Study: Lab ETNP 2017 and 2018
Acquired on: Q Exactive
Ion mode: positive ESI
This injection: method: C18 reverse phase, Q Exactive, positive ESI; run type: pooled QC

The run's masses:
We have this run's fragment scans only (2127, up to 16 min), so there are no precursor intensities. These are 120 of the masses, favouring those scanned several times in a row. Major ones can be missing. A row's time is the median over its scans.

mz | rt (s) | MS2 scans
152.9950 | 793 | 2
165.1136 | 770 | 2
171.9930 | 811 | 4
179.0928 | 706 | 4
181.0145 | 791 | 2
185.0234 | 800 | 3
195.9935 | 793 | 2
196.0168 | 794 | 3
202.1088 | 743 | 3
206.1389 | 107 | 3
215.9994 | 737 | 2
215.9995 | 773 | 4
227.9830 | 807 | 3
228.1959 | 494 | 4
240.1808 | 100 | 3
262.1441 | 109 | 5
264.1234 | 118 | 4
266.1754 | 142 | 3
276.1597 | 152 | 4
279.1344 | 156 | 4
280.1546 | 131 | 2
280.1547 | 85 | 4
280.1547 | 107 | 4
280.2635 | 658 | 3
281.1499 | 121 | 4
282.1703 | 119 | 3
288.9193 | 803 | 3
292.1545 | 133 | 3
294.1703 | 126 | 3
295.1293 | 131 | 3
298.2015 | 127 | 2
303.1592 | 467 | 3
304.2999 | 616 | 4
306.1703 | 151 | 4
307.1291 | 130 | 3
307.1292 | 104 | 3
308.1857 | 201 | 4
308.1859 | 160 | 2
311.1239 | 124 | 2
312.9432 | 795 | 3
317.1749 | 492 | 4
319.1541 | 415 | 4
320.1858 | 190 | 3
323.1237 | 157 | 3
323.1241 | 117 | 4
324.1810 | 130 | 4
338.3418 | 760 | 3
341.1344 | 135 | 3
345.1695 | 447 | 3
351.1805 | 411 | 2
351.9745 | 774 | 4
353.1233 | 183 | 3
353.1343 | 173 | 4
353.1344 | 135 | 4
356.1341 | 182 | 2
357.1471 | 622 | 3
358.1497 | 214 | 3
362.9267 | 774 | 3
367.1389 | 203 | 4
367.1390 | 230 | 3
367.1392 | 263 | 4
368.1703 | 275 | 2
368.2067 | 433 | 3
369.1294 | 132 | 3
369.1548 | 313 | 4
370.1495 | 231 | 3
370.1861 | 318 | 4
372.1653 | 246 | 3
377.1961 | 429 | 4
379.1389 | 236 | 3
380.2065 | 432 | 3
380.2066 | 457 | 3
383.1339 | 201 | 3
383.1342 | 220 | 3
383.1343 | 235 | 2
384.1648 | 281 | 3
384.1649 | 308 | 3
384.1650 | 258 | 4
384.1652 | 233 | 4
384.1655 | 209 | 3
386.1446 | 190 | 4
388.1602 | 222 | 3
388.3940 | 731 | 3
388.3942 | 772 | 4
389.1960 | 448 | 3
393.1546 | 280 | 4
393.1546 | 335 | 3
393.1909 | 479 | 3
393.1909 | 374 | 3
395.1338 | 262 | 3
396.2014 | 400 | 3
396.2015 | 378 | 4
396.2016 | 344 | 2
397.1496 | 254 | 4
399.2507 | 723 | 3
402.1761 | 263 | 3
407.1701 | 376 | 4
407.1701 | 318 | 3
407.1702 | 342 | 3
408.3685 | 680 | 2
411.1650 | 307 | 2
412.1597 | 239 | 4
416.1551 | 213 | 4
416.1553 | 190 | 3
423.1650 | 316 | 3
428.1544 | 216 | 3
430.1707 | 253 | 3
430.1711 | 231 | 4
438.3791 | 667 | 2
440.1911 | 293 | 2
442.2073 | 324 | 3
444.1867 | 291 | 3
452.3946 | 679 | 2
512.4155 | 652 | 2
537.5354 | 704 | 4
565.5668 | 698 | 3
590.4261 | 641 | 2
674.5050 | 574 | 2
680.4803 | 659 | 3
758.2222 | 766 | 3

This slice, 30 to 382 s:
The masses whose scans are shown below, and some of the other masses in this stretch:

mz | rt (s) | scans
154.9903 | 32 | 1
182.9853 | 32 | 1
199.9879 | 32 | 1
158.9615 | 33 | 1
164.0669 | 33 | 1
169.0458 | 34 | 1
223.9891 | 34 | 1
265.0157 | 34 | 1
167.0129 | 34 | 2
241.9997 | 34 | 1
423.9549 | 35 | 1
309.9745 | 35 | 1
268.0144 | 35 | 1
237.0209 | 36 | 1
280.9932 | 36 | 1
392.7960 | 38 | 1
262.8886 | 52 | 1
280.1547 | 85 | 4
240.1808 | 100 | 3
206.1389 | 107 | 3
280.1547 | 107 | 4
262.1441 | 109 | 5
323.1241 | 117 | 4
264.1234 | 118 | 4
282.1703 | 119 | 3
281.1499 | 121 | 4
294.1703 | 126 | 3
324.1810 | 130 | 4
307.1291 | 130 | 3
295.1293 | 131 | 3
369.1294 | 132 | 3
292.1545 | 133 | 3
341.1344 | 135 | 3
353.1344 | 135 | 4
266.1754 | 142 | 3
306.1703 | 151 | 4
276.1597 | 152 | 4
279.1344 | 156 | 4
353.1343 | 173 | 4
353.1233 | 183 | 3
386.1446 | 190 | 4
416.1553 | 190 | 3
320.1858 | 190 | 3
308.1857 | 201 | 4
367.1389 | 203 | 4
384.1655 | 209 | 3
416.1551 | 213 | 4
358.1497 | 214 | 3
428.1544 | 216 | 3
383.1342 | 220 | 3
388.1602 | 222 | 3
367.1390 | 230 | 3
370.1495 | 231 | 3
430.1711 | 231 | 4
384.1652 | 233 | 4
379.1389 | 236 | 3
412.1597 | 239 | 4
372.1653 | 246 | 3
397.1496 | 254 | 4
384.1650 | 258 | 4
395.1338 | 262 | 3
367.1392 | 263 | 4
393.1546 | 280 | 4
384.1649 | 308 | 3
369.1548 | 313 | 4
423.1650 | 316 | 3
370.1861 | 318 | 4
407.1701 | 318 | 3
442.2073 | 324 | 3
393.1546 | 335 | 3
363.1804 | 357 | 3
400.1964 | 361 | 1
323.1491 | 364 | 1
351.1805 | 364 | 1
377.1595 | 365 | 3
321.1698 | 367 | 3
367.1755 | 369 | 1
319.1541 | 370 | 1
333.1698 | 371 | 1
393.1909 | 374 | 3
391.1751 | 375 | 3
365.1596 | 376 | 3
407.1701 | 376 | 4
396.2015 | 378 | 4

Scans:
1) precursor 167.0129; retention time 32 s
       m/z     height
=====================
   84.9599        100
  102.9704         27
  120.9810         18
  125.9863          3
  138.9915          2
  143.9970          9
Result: Reads as inorganic or metal-containing ion.

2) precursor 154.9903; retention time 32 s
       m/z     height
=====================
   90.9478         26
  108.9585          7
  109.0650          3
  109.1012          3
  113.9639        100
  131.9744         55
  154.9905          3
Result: Reads as iron adduct ion (FeC4H7N2O+).

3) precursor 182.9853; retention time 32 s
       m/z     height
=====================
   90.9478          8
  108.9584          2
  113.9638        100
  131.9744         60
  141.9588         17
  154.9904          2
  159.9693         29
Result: Reads as inorganic or metal-containing ion.

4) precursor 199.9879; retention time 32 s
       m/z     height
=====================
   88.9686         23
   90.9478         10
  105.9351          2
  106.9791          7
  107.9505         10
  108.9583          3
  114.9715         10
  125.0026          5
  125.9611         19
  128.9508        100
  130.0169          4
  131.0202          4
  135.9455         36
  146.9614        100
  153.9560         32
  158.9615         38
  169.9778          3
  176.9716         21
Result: Reads as inorganic or metal-containing ion.

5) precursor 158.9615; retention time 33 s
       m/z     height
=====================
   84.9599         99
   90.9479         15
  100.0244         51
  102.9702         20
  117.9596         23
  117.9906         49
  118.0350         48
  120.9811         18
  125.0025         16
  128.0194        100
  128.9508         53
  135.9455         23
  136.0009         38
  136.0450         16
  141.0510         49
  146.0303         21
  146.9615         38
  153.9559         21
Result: Reads as salt cluster ion. This scan alone may not settle the call.

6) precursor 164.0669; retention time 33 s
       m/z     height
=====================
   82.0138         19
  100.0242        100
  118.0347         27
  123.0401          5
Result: Reads as magnesium adduct ion (MgC6H10N3O+).

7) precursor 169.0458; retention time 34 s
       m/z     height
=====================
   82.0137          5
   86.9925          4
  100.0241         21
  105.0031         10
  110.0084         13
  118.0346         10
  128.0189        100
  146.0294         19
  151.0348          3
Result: Reads as magnesium adduct ion (MgC5H9N2O3+).

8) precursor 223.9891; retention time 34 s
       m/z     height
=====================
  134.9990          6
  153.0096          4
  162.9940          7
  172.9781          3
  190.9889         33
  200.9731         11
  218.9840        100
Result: Reads as metal adduct ion.

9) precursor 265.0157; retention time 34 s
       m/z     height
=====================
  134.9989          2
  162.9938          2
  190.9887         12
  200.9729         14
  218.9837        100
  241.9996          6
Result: Reads as metal adduct ion.

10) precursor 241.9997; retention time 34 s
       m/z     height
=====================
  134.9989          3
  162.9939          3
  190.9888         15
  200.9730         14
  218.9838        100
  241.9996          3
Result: Reads as inorganic or metal-containing ion.

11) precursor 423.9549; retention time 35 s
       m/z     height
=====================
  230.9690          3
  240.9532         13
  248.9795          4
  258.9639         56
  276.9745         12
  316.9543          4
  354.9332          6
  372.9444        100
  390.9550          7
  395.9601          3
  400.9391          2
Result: Reads as inorganic or metal-containing ion.

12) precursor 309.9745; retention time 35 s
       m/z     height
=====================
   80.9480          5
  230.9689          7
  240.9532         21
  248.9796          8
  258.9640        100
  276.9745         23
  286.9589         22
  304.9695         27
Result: Reads as inorganic or metal-containing ion.

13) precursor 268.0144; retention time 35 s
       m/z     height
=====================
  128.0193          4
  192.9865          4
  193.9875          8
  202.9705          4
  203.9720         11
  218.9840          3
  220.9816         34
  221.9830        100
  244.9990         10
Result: Reads as inorganic or metal-containing ion.

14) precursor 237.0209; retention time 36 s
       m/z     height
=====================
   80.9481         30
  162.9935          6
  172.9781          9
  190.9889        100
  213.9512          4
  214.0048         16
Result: Reads as metal adduct ion.

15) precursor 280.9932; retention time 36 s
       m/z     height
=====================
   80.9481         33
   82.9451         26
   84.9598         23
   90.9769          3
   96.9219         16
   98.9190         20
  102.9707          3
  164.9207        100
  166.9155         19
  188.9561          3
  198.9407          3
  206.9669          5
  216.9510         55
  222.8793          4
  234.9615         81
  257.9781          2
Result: Reads as inorganic or metal-containing ion.

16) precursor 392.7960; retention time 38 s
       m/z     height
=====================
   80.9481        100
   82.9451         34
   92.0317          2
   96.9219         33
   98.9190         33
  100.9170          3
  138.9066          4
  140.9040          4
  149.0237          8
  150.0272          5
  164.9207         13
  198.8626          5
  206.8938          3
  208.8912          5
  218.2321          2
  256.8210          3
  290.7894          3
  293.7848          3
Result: Reads as inorganic or metal-containing ion.

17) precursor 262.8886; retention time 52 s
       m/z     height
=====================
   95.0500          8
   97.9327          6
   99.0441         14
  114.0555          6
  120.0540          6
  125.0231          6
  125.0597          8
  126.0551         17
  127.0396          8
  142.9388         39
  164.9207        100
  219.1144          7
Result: Reads as inorganic or metal-containing ion. This scan alone may not settle the call.

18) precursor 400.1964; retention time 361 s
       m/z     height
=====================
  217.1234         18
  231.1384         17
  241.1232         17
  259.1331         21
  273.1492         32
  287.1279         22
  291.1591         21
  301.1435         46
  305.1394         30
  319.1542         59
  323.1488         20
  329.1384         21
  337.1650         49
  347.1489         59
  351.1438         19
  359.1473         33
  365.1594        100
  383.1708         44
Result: C19H30NO8+; most likely C19H26O8 as [M+NH4]+. No structure assigned.
Annotated peaks:
217.1234 = C14H17O2+ (loss of C5H13NO6)
231.1384 = C15H19O2+ (loss of C4H11NO6)
241.1232 = C16H17O2+
259.1331 = C16H19O3+
273.1492 = C17H21O3+
287.1279 = C17H19O4+
291.1591 = C17H23O4+ (loss of C2H7NO4)
301.1435 = C18H21O4+
305.1394 = C17H21O5+
319.1542 = C18H23O5+
323.1488 = C17H23O6+ (loss of C2H7NO2)
329.1384 = C19H21O5+
337.1650 = C18H25O6+ (loss of CH5NO2)
347.1489 = C19H23O6+ (loss of 2 H2O + NH3)
351.1438 = C18H23O7+
365.1594 = C19H25O7+ (loss of H2O + NH3)
383.1708 = C19H27O8+ (loss of NH3)

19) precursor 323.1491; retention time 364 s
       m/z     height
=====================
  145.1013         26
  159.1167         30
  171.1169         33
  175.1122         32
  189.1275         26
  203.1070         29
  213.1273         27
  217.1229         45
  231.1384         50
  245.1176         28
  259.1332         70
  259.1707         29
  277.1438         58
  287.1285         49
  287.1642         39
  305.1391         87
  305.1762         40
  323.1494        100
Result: Ion formula C17H23O6+; adduct and structure open.
Annotated peaks:
145.1013 = C11H13+ (loss of C6H10O6)
159.1167 = C12H15+ (loss of C5H8O6)
171.1169 = C13H15+ (loss of C4H8O6)
175.1122 = C12H15O+ (loss of C5H8O5)
189.1275 = C13H17O+ (loss of C4H6O5)
203.1070 = C13H15O2+ (loss of C4H8O4)
213.1273 = C15H17O+ (loss of C2H6O5)
217.1229 = C14H17O2+ (loss of C3H6O4)
231.1384 = C15H19O2+ (loss of C2H4O4)
245.1176 = C15H17O3+ (loss of C2H6O3)
259.1332 = C16H19O3+ (loss of CH2O2 + H2O)
277.1438 = C16H21O4+ (loss of CH2O2)
287.1285 = C17H19O4+ (loss of 2 H2O)
305.1391 = C17H21O5+ (loss of H2O)
323.1494 = C17H23O6+ precursor

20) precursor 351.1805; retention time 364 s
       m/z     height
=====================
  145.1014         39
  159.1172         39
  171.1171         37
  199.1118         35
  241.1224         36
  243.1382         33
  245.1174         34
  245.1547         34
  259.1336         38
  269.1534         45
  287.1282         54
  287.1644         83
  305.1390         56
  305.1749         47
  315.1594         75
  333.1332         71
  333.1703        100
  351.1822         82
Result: C19H27O6+; most likely C19H26O6 as [M+H]+. No structure assigned.
Annotated peaks:
145.1014 = C11H13+
159.1172 = C12H15+ (loss of C7H12O6)
171.1171 = C13H15+ (loss of C6H12O6)
199.1118 = C14H15O+ (loss of C5H12O5)
241.1224 = C16H17O2+
243.1382 = C16H19O2+ (loss of C3H8O4)
245.1174 = C15H17O3+ (loss of C4H10O3)
245.1547 = C16H21O2+ (loss of C3H6O4)
259.1336 = C16H19O3+ (loss of C3H8O3)
269.1534 = C18H21O2+
287.1282 = C17H19O4+
287.1644 = C18H23O3+ (loss of CH2O2 + H2O)
305.1390 = C17H21O5+ (loss of C2H6O)
305.1749 = C18H25O4+ (loss of CH2O2)
315.1594 = C19H23O4+ (loss of 2 H2O)
333.1703 = C19H25O5+ (loss of H2O)
351.1822 = C19H27O6+ precursor

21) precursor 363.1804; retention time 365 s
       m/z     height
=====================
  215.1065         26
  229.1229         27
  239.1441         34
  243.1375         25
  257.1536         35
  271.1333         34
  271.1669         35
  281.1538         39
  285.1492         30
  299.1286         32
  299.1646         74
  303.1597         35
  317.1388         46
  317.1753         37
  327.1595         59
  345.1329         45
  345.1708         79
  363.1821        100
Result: Ion formula C20H27O6+; adduct and structure open.
Annotated peaks:
215.1065 = C14H15O2+ (loss of C6H12O4)
229.1229 = C15H17O2+ (loss of C5H10O4)
239.1441 = C17H19O+ (loss of C3H8O5)
243.1375 = C16H19O2+ (loss of C4H8O4)
257.1536 = C17H21O2+ (loss of C3H6O4)
271.1333 = C17H19O3+ (loss of C3H8O3)
281.1538 = C19H21O2+
285.1492 = C18H21O3+ (loss of C2H6O3)
299.1286 = C18H19O4+
299.1646 = C19H23O3+ (loss of CH2O2 + H2O)
303.1597 = C18H23O4+ (loss of C2H4O2)
317.1388 = C18H21O5+ (loss of C2H6O)
317.1753 = C19H25O4+ (loss of CH2O2)
327.1595 = C20H23O4+ (loss of 2 H2O)
345.1708 = C20H25O5+ (loss of H2O)
363.1821 = C20H27O6+ precursor

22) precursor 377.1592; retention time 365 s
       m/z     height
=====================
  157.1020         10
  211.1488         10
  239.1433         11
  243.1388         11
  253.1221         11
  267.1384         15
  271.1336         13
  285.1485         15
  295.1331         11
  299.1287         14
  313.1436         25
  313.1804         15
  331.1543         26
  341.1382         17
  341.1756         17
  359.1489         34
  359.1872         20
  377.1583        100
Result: Ion formula C20H25O7+; adduct and structure open.
Annotated peaks:
157.1020 = C12H13+
211.1488 = C16H19+ (loss of C4H6O7)
239.1433 = C17H19O+ (loss of C3H6O6)
243.1388 = C16H19O2+ (loss of C4H6O5)
253.1221 = C17H17O2+ (loss of C3H8O5)
267.1384 = C18H19O2+ (loss of C2H6O5)
271.1336 = C17H19O3+ (loss of C3H6O4)
285.1485 = C18H21O3+ (loss of C2H4O4)
295.1331 = C19H19O3+
299.1287 = C18H19O4+ (loss of C2H6O3)
313.1436 = C19H21O4+ (loss of CH2O2 + H2O)
331.1543 = C19H23O5+ (loss of CH2O2)
341.1382 = C20H21O5+ (loss of 2 H2O)
359.1489 = C20H23O6+ (loss of H2O)
377.1583 = C20H25O7+ precursor

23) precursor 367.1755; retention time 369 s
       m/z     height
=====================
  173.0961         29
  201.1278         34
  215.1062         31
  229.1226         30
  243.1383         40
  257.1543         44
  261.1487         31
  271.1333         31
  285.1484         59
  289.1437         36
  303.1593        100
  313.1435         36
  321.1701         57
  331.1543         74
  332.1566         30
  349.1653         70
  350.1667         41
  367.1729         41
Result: Ion formula C19H27O7+; adduct and structure open.
Annotated peaks:
173.0961 = C12H13O+ (loss of C7H14O6)
201.1278 = C14H17O+ (loss of C5H10O6)
215.1062 = C14H15O2+ (loss of C5H12O5)
229.1226 = C15H17O2+ (loss of C4H10O5)
243.1383 = C16H19O2+ (loss of C3H8O5)
257.1543 = C17H21O2+ (loss of C2H6O5)
261.1487 = C16H21O3+ (loss of C3H6O4)
271.1333 = C17H19O3+
285.1484 = C18H21O3+
289.1437 = C17H21O4+ (loss of C2H6O3)
303.1593 = C18H23O4+ (loss of CH2O2 + H2O)
313.1435 = C19H21O4+ (loss of 3 H2O)
321.1701 = C18H25O5+ (loss of CH2O2)
331.1543 = C19H23O5+ (loss of 2 H2O)
349.1653 = C19H25O6+ (loss of H2O)
367.1729 = C19H27O7+ precursor

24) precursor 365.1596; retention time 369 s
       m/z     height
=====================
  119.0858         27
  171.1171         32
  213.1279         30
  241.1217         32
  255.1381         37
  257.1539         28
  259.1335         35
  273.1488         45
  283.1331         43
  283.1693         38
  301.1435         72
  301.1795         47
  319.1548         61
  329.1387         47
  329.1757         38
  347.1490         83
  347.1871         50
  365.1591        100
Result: Ion formula C19H25O7+; adduct and structure open.
Annotated peaks:
119.0858 = C9H11+
171.1171 = C13H15+ (loss of C6H10O7)
213.1279 = C15H17O+ (loss of C4H8O6)
241.1217 = C16H17O2+ (loss of C3H8O5)
255.1381 = C17H19O2+ (loss of C2H6O5)
257.1539 = C17H21O2+ (loss of C2H4O5)
259.1335 = C16H19O3+ (loss of C3H6O4)
273.1488 = C17H21O3+ (loss of C2H4O4)
283.1331 = C18H19O3+
301.1435 = C18H21O4+ (loss of CH2O2 + H2O)
319.1548 = C18H23O5+ (loss of CH2O2)
329.1387 = C19H21O5+ (loss of 2 H2O)
347.1490 = C19H23O6+ (loss of H2O)
365.1591 = C19H25O7+ precursor

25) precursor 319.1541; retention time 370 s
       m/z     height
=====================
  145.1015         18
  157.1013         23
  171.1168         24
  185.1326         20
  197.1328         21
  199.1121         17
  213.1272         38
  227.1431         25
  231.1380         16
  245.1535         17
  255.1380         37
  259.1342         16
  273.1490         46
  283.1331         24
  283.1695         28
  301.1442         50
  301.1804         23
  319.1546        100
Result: Ion formula C18H23O5+; adduct and structure open.
Annotated peaks:
145.1015 = C11H13+ (loss of C7H10O5)
157.1013 = C12H13+ (loss of C6H10O5)
171.1168 = C13H15+ (loss of C5H8O5)
185.1326 = C14H17+ (loss of C4H6O5)
197.1328 = C15H17+ (loss of C3H6O5)
199.1121 = C14H15O+ (loss of C4H8O4)
213.1272 = C15H17O+ (loss of C3H6O4)
227.1431 = C16H19O+ (loss of C2H4O4)
231.1380 = C15H19O2+ (loss of C3H4O3)
245.1535 = C16H21O2+ (loss of C2H2O3)
255.1380 = C17H19O2+ (loss of CH2O2 + H2O)
273.1490 = C17H21O3+ (loss of CH2O2)
283.1331 = C18H19O3+ (loss of 2 H2O)
301.1442 = C18H21O4+ (loss of H2O)
319.1546 = C18H23O5+ precursor

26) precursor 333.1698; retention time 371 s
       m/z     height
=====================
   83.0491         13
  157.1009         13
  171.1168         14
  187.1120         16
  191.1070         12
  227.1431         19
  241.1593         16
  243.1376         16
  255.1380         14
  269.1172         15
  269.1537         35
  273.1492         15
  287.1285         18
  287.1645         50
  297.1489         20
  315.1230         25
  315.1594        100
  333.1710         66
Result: Ion formula C19H25O5+; adduct and structure open.
Annotated peaks:
83.0491 = C5H7O+
157.1009 = C12H13+ (loss of C7H12O5)
171.1168 = C13H15+ (loss of C6H10O5)
187.1120 = C13H15O+ (loss of C6H10O4)
191.1070 = C12H15O2+ (loss of C7H10O3)
227.1431 = C16H19O+ (loss of C3H6O4)
241.1593 = C17H21O+ (loss of C2H4O4)
243.1376 = C16H19O2+ (loss of C3H6O3)
255.1380 = C17H19O2+ (loss of C2H6O3)
269.1172 = C17H17O3+
269.1537 = C18H21O2+ (loss of CH2O2 + H2O)
273.1492 = C17H21O3+ (loss of C2H4O2)
287.1285 = C17H19O4+ (loss of C2H6O)
287.1645 = C18H23O3+ (loss of CH2O2)
297.1489 = C19H21O3+ (loss of 2 H2O)
315.1594 = C19H23O4+ (loss of H2O)
333.1710 = C19H25O5+ precursor

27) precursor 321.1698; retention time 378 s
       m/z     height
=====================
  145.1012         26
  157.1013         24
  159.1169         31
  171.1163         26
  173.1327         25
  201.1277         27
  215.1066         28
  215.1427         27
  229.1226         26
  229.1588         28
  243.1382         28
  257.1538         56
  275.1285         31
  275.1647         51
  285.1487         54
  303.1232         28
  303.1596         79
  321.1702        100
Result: Ion formula C18H25O5+; adduct and structure open.
Annotated peaks:
145.1012 = C11H13+ (loss of C7H12O5)
157.1013 = C12H13+ (loss of C6H12O5)
159.1169 = C12H15+ (loss of C6H10O5)
171.1163 = C13H15+ (loss of C5H10O5)
173.1327 = C13H17+ (loss of C5H8O5)
201.1277 = C14H17O+ (loss of C4H8O4)
215.1066 = C14H15O2+ (loss of C4H10O3)
215.1427 = C15H19O+ (loss of C3H6O4)
229.1226 = C15H17O2+ (loss of C3H8O3)
229.1588 = C16H21O+ (loss of C2H4O4)
243.1382 = C16H19O2+ (loss of C2H6O3)
257.1538 = C17H21O2+ (loss of CH2O2 + H2O)
275.1285 = C16H19O4+ (loss of C2H6O)
275.1647 = C17H23O3+ (loss of CH2O2)
285.1487 = C18H21O3+ (loss of 2 H2O)
303.1596 = C18H23O4+ (loss of H2O)
321.1702 = C18H25O5+ precursor

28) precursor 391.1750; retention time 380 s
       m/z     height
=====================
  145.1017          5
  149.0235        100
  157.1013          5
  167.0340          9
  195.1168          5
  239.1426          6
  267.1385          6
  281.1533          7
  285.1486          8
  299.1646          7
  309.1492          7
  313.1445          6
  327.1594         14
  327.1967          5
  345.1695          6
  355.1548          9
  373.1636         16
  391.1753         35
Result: Ion formula C21H27O7+; adduct and structure open.
Annotated peaks:
145.1017 = C11H13+
149.0235 = C8H5O3+
157.1013 = C12H13+
167.0340 = C8H7O4+
195.1168 = C15H15+ (loss of C6H12O7)
239.1426 = C17H19O+ (loss of C4H8O6)
267.1385 = C18H19O2+ (loss of C3H8O5)
281.1533 = C19H21O2+ (loss of C2H6O5)
285.1486 = C18H21O3+ (loss of C3H6O4)
299.1646 = C19H23O3+ (loss of C2H4O4)
309.1492 = C20H21O3+
313.1445 = C19H21O4+ (loss of C2H6O3)
327.1594 = C20H23O4+ (loss of CH2O2 + H2O)
345.1695 = C20H25O5+ (loss of CH2O2)
355.1548 = C21H23O5+ (loss of 2 H2O)
391.1753 = C21H27O7+ precursor

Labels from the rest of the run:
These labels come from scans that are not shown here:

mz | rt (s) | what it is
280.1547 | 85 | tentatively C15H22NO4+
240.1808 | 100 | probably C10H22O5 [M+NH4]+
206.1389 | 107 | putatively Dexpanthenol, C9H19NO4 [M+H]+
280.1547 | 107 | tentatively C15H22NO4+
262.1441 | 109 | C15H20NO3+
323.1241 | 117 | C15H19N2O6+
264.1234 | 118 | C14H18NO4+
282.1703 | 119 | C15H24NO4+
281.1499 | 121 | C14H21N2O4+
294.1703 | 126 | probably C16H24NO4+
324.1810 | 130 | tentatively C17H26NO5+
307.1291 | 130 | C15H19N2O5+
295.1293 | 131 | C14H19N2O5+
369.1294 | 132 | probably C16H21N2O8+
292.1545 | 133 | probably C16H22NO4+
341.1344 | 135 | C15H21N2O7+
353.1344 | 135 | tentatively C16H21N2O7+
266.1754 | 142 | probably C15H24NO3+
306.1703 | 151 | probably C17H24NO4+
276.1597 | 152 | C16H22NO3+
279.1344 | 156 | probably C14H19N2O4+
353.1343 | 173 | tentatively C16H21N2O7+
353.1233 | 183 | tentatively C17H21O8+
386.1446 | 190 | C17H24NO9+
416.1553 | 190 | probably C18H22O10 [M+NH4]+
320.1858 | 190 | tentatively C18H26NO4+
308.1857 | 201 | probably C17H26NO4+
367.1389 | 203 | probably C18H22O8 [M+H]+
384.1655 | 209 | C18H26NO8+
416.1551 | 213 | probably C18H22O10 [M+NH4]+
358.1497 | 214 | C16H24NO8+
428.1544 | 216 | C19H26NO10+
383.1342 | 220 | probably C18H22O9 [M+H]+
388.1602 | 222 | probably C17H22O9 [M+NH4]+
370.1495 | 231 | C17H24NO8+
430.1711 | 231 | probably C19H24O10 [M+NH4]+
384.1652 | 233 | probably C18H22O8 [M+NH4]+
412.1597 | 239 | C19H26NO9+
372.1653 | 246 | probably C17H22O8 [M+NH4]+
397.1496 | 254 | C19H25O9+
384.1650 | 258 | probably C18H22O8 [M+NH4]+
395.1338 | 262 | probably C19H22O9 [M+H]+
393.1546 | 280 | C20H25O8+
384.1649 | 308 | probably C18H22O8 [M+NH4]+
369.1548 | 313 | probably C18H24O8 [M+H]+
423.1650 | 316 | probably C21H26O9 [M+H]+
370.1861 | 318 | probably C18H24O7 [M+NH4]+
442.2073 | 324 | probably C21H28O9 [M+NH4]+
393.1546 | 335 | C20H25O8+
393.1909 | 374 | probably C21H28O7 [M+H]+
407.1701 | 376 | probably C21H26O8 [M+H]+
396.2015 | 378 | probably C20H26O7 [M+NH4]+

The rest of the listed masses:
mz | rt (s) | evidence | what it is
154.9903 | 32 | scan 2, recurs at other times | probably an iron adduct ion (perhaps background, or a peak's tail)
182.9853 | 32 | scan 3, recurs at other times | probably an inorganic or metal-containing ion (perhaps background, or a peak's tail)
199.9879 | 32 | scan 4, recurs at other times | probably an inorganic or metal-containing ion (perhaps background, or a peak's tail)
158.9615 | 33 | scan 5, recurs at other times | probably a salt cluster ion (perhaps background, or a peak's tail)
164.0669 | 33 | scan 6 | probably a magnesium adduct ion
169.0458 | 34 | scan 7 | probably a magnesium adduct ion
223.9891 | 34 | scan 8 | probably a metal adduct ion
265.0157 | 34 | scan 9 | probably a metal adduct ion
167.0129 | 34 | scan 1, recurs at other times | probably an inorganic or metal-containing ion (perhaps background, or a peak's tail)
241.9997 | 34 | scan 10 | probably an inorganic or metal-containing ion
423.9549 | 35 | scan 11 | probably an inorganic or metal-containing ion
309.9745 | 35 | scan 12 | probably an inorganic or metal-containing ion
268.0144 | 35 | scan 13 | probably an inorganic or metal-containing ion
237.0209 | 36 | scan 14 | probably a metal adduct ion
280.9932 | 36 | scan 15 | probably an inorganic or metal-containing ion
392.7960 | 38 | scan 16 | probably an inorganic or metal-containing ion
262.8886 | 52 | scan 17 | probably an inorganic or metal-containing ion
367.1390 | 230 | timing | probably [M+H]+ of the molecule that gives 384.1652 (C18H22O8)
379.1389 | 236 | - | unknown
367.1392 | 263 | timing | probably [M+H]+ of the molecule that gives 384.1650 (C18H22O8)
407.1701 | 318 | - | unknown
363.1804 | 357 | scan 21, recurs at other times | C20H27O6+ (perhaps background, or a peak's tail)
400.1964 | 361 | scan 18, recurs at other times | probably C19H26O8 [M+NH4]+ (perhaps background, or a peak's tail)
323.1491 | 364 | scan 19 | C17H23O6+
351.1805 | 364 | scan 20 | probably C19H26O6 [M+H]+
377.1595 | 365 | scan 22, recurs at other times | C20H25O7+ (perhaps background, or a peak's tail)
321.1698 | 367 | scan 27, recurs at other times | C18H25O5+ (perhaps background, or a peak's tail)
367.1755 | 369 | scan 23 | C19H27O7+
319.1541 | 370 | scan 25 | C18H23O5+
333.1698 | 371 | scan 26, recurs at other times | C19H25O5+ (perhaps background, or a peak's tail)
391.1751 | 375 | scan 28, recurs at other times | C21H27O7+ (perhaps background, or a peak's tail)
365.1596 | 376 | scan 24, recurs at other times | C19H25O7+ (perhaps background, or a peak's tail)

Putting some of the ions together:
- At 233 s, 2 masses probably come from one molecule, C18H22O8: 384.1652 [M+NH4]+ and 367.1390 [M+H]+.
- At 258 s, 2 masses probably come from one molecule, C18H22O8: 384.1650 [M+NH4]+ and 367.1392 [M+H]+.